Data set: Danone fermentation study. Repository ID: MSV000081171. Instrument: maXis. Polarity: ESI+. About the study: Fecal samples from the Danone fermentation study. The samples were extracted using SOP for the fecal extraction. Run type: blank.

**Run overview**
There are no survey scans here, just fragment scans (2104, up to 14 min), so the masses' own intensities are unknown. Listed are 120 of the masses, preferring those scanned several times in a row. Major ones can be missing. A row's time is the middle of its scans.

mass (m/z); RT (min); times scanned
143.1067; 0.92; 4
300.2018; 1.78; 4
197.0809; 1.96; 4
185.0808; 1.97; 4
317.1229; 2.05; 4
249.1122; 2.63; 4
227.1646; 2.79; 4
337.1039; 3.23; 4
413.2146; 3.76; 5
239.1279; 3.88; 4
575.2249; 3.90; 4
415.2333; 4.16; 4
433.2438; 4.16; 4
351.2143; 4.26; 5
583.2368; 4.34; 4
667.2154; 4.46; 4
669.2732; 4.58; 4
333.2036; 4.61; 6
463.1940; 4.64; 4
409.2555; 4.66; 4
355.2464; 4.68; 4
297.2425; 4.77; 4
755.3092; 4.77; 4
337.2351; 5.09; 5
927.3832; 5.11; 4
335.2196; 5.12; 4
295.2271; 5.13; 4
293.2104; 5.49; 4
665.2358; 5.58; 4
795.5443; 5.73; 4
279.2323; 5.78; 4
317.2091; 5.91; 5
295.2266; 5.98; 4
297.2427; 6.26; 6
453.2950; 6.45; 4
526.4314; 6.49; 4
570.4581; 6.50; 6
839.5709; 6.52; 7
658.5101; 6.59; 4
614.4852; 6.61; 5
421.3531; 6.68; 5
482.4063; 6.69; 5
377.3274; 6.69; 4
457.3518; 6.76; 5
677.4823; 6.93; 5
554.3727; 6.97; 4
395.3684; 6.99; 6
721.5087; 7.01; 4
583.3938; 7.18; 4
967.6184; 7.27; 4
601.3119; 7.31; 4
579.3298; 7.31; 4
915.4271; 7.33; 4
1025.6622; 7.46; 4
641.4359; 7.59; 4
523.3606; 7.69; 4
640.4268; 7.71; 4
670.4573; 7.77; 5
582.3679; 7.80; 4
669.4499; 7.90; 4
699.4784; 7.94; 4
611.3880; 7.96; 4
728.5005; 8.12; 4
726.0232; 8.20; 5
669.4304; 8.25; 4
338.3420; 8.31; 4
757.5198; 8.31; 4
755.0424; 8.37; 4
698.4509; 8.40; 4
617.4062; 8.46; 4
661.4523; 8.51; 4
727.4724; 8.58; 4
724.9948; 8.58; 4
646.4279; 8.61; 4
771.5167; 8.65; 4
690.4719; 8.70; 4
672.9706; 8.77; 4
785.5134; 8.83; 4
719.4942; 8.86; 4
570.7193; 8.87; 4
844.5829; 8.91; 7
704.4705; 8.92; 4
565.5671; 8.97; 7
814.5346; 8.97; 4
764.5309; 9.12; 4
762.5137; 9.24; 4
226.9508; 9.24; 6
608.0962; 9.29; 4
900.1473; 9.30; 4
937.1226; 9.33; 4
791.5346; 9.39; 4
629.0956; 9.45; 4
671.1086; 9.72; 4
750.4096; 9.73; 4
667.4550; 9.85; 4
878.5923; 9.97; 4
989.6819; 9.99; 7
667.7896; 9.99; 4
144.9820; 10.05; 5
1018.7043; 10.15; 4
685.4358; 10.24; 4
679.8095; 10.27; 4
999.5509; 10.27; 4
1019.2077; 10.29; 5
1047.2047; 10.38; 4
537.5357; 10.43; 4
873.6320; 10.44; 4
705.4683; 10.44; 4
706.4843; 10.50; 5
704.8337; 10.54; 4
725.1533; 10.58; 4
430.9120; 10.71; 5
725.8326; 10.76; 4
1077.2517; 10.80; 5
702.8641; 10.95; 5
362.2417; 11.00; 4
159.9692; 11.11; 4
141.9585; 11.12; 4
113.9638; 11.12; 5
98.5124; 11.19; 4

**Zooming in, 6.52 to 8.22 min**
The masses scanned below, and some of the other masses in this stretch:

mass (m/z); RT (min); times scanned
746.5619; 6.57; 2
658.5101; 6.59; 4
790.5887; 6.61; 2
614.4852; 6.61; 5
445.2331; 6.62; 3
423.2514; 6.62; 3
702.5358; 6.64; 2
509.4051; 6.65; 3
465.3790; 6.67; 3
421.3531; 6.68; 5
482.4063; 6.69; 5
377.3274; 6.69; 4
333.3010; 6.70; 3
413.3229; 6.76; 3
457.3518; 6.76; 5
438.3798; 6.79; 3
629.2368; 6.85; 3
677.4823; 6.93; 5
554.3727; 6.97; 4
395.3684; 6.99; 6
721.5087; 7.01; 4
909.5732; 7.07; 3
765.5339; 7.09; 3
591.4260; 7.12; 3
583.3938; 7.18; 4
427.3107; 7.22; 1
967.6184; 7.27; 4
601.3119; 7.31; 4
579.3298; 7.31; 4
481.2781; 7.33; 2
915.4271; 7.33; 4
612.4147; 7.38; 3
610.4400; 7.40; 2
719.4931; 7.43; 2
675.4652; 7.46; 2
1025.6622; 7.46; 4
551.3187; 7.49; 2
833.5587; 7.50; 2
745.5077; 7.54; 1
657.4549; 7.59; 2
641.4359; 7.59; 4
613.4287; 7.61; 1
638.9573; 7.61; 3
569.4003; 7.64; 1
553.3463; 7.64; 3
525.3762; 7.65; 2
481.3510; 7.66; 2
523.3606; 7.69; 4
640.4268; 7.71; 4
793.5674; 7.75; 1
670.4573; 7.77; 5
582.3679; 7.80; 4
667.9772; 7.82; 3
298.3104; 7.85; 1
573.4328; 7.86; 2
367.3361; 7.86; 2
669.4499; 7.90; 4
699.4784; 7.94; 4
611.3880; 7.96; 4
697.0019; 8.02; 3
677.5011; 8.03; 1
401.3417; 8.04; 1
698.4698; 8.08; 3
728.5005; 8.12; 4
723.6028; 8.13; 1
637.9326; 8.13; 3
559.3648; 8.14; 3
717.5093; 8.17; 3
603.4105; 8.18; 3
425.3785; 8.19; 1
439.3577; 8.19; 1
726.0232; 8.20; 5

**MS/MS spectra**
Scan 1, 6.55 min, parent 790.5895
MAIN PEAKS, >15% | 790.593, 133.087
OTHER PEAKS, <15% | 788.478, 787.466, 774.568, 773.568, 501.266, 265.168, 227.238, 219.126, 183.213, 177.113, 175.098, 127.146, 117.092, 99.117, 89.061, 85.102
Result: Ion formula probably C39H84NO14+. A better scan would help confirm this.

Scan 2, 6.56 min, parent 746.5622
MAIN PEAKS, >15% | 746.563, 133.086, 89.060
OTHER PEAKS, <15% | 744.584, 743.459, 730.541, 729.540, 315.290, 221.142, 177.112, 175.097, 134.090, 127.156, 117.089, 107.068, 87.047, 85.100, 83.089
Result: Tentatively CCCCCCCCCCCCCOCCOCCOCCOCCOCCOCCOCCOCCOCCOCCOCCOCCO or a related isomer (C37H76O13, [M+NH4]+). A better scan would help confirm this. Confidence 0.51.
Fragment ions:
- 85.100: C6H13+
- 89.060: C4H9O2+
- 133.086: C6H13O3+
- 175.097: C8H15O4+
- 177.112: C8H17O4+
- 315.290: C19H39O3+
- 746.563: C37H80NO13+ (precursor)
Candidates for C37H76O13 [M+NH4]+, with the chance of each:
- 0.36 CCCCCCCCCCCCCOCCOCCOCCOCCOCCOCCOCCOCCOCCOCCOCCOCCO
- 0.64 none of these

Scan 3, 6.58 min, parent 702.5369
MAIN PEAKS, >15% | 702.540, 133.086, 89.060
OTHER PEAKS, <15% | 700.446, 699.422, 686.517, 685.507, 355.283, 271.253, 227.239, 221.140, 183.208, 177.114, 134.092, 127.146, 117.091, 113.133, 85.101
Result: Neutral losses: NH3 to 685.507. Fragments with one fitting formula: 117.091 C6H13O2+, 113.133 C8H17+, 89.060 C4H9O2+, 85.101 C6H13+. Commonly read as 89.060 (polyethylene glycol unit), though other structures fit. No confident formula. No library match.

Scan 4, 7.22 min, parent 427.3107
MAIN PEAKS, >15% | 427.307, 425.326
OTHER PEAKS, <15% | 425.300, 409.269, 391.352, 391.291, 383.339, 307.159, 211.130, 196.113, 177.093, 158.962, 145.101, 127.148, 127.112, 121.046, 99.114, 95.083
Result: Fragments with one fitting formula: 145.101 C11H13+, 127.148 C9H19+, 127.112 C8H15O+. No confident formula. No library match.

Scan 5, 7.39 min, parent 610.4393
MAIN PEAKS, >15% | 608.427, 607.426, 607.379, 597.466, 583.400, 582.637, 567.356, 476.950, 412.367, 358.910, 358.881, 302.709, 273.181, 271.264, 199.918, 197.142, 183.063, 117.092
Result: Ion formula probably C35H61O8+. The selected precursor is its M+1 isotope peak.

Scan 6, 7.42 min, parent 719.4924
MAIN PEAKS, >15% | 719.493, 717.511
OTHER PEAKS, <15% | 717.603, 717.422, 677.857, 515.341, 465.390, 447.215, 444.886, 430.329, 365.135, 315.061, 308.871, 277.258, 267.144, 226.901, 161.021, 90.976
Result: Ion formula probably C36H72NaO12+. This ion alone may not settle the call.

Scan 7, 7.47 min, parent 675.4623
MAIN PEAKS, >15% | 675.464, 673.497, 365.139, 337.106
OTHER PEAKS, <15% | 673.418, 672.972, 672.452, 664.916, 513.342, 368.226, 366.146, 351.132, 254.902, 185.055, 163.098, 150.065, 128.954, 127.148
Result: Ion formula probably C34H68NaO11+. This ion alone may not settle the call.

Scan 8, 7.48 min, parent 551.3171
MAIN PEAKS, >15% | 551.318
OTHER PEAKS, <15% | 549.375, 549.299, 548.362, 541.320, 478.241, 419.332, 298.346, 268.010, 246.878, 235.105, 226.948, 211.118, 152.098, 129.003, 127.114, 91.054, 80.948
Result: Ion formula probably C28H48NaO9+. This ion alone may not settle the call.

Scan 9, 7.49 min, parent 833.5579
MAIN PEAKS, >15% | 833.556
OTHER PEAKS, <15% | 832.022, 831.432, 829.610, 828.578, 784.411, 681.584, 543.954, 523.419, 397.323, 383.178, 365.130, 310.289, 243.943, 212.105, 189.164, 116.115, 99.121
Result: Ion formula probably C42H82NaO14+. This ion alone may not settle the call.

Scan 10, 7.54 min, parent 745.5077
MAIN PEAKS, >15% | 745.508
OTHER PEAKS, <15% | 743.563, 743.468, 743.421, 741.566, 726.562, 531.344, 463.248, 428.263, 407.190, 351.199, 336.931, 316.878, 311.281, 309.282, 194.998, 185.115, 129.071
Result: Ion formula probably C38H74NaO12+. A better scan would help confirm this.

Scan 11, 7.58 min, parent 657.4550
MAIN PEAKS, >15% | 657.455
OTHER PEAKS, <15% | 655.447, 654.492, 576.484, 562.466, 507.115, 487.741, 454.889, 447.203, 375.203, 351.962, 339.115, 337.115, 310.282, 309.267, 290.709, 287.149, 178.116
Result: Ion formula probably C34H66NaO10+. This ion alone may not settle the call.

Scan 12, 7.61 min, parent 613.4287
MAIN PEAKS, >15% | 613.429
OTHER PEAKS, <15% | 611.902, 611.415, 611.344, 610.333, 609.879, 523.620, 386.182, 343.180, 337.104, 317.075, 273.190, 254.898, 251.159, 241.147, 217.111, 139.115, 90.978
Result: Composition C32H62NaO9+; not identified further. This ion alone may not settle the call.

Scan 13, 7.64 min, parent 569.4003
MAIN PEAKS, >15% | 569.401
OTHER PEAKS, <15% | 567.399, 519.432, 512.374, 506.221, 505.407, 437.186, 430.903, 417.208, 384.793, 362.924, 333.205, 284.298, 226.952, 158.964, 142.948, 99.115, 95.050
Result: Ion formula probably C30H58NaO8+. This ion alone may not settle the call.

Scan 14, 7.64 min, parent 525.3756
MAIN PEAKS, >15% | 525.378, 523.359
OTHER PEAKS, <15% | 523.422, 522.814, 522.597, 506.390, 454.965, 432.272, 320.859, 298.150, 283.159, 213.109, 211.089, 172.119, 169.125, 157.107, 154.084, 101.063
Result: Ion formula probably C28H54NaO7+. A better scan would help confirm this.

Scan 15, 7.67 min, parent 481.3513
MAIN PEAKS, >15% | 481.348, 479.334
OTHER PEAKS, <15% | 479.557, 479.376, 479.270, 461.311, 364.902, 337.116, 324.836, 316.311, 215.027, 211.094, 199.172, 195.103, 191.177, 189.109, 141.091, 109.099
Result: Ion formula probably C26H50NaO6+. This ion alone may not settle the call.

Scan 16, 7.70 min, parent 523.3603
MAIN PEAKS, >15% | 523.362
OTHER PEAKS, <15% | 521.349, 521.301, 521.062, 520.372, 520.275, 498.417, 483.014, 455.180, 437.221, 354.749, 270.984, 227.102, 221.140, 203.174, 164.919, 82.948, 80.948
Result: Ion formula probably C30H51O7+. A better scan would help confirm this.

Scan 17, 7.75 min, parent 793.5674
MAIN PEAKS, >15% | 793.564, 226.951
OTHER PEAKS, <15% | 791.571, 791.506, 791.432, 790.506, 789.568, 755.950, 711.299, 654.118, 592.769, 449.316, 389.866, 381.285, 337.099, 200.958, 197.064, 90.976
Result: Ion formula probably C40H82NaO13+. This ion alone may not settle the call.

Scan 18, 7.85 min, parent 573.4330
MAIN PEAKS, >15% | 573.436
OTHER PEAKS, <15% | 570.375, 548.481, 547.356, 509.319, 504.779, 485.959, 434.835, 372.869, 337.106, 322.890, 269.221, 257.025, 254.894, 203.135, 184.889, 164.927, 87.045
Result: Ion formula probably C32H61O8+. A better scan would help confirm this.

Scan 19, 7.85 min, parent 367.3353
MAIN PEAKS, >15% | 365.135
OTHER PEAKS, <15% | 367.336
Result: Composition C27H43+; not identified further. A better scan would help confirm this. Much of the strong signal is not assigned to this ion.

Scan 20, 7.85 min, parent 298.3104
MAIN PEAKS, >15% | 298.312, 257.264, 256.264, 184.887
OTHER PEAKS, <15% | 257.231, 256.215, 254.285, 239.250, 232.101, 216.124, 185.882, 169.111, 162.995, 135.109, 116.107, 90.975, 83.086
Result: Ion C19H40NO+, likely [M+H]+ of C19H39NO; structure open. Confidence 0.85.
Fragment ions:
- 83.086: C6H11+
- 116.107: C6H14NO+
- 256.264: C16H34NO+ loss of C3H6
- 298.312: C19H40NO+ (precursor)
Candidates for C19H39NO [M+H]+, with the chance of each:
- 0.08 Palmitoylisopropylamide, CCCCCCCCCCCCCCCC(=O)NC(C)C
- 0.03 Hexadecanoic acid propylamide, CCCCCCCCCCCCCCCC(=O)NCCC
- 0.89 none of these

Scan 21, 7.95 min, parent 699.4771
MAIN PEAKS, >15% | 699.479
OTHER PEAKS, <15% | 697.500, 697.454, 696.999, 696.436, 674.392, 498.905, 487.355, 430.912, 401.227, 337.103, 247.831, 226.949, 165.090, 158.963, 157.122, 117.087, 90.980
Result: Ion formula probably C40H68NaO8+. This ion alone may not settle the call.

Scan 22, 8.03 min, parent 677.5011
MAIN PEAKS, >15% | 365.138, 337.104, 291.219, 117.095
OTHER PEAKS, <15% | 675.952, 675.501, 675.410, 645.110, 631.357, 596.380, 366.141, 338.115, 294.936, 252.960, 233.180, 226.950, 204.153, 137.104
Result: Ion formula probably C40H69O8+. A better scan would help confirm this.

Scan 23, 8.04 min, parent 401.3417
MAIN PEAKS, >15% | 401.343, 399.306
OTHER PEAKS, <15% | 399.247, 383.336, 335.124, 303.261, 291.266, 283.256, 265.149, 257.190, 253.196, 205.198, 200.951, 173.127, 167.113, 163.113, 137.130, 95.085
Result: Ion formula probably C27H45O2+.

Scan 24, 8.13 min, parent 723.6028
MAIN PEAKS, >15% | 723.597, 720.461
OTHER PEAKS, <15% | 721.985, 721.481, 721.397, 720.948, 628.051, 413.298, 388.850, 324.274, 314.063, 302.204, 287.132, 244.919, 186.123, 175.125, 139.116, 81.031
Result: Ion formula probably C44H80N2NaO4+. This ion alone may not settle the call.

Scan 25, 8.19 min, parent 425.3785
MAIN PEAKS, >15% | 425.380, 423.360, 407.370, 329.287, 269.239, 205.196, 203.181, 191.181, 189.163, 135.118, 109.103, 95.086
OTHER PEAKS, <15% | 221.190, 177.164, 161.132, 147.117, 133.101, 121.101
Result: Fragments with one fitting formula: 161.132 C12H17+, 147.117 C11H15+, 133.101 C10H13+, 121.101 C9H13+, 95.086 C7H11+. No confident formula. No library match.

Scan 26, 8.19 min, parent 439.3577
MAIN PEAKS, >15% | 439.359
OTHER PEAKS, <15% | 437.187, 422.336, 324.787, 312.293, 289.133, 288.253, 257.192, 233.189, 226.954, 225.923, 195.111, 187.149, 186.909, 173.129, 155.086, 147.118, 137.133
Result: Composition C30H47O2+; not identified further. A better scan would help confirm this.

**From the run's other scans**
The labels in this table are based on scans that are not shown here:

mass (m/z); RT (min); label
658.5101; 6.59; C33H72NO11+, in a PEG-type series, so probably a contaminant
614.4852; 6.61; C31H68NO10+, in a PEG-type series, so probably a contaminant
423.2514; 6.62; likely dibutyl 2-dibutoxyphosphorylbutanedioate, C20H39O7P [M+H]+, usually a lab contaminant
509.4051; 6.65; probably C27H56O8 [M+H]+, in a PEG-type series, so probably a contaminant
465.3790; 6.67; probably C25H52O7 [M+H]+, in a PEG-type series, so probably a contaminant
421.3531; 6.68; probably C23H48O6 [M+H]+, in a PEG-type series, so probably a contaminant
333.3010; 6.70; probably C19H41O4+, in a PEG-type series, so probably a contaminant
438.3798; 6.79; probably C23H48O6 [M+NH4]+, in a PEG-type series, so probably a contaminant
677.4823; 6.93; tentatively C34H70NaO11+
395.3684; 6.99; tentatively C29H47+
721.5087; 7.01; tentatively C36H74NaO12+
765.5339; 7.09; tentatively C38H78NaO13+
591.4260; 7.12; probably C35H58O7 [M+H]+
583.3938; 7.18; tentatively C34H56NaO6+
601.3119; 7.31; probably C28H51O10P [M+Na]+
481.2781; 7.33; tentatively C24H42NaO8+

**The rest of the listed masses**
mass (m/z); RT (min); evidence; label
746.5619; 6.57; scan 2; tentatively CCCCCCCCCCCCCOCCOCCOCCOCCOCCOCCOCCOCCOCCOCCOCCOCCO or an isomer, C37H76O13 [M+NH4]+, usually a lab contaminant
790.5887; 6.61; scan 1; tentatively C39H84NO14+, in a PEG-type series, so probably a contaminant
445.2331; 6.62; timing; probably [M+Na]+ of the molecule that gives 423.2514 (likely dibutyl 2-dibutoxyphosphorylbutanedioate), usually a lab contaminant
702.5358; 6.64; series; probably an ethoxylated polymer, one of a series 44.026 Da apart in neutral mass
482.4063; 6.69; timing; probably [M+NH4]+ of the molecule that gives 465.3790 (C25H52O7), in a PEG-type series, so probably a contaminant
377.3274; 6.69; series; probably an ethoxylated polymer, one of a series 44.026 Da apart in neutral mass
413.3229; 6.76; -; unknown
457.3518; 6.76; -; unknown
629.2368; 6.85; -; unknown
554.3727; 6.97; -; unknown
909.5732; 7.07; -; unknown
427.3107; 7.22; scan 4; unknown
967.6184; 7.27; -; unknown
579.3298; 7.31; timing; probably [M+H]+ of the molecule that gives 601.3119 (C28H51O10P)
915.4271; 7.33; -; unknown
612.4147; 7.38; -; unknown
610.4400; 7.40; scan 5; perhaps an isotope peak of C35H61O8+
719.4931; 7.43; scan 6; tentatively C36H72NaO12+
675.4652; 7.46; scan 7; tentatively C34H68NaO11+
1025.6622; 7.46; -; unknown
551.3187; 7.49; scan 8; tentatively C28H48NaO9+
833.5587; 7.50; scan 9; tentatively C42H82NaO14+
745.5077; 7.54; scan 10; tentatively C38H74NaO12+
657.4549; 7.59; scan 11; tentatively C34H66NaO10+
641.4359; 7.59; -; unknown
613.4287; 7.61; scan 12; probably C32H62NaO9+
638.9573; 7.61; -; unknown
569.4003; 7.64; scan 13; tentatively C30H58NaO8+
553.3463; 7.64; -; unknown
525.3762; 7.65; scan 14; tentatively C28H54NaO7+
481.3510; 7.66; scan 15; tentatively C26H50NaO6+
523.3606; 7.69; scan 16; tentatively C30H51O7+
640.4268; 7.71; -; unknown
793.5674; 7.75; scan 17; tentatively C40H82NaO13+
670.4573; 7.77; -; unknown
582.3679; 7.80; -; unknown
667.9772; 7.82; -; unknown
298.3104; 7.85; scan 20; probably C19H39NO [M+H]+
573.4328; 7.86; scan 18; tentatively C32H61O8+
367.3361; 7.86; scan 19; probably C27H43+ (the spectrum may be mixed)
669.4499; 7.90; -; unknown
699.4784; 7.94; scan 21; tentatively C40H68NaO8+
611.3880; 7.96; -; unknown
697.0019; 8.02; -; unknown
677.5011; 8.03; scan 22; tentatively C40H69O8+
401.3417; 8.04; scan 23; tentatively C27H45O2+
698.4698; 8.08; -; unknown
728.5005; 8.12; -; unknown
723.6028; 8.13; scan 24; tentatively C44H80N2NaO4+
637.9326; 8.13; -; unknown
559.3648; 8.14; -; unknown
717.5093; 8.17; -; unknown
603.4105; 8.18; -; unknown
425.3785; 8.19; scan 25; unknown
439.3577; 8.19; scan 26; probably C30H47O2+
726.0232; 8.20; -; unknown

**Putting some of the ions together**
- At 6.62 min, 2 masses probably come from one molecule, likely dibutyl 2-dibutoxyphosphorylbutanedioate (C20H39O7P), usually a lab contaminant: 423.2514 [M+H]+ and 445.2331 [M+Na]+.
- At 6.67 min, 2 masses probably come from one molecule, C25H52O7, in a PEG-type series, so probably a contaminant: 465.3790 [M+H]+ and 482.4063 [M+NH4]+.
- At 7.31 min, 2 masses probably come from one molecule, C28H51O10P: 601.3119 [M+Na]+ and 579.3298 [M+H]+.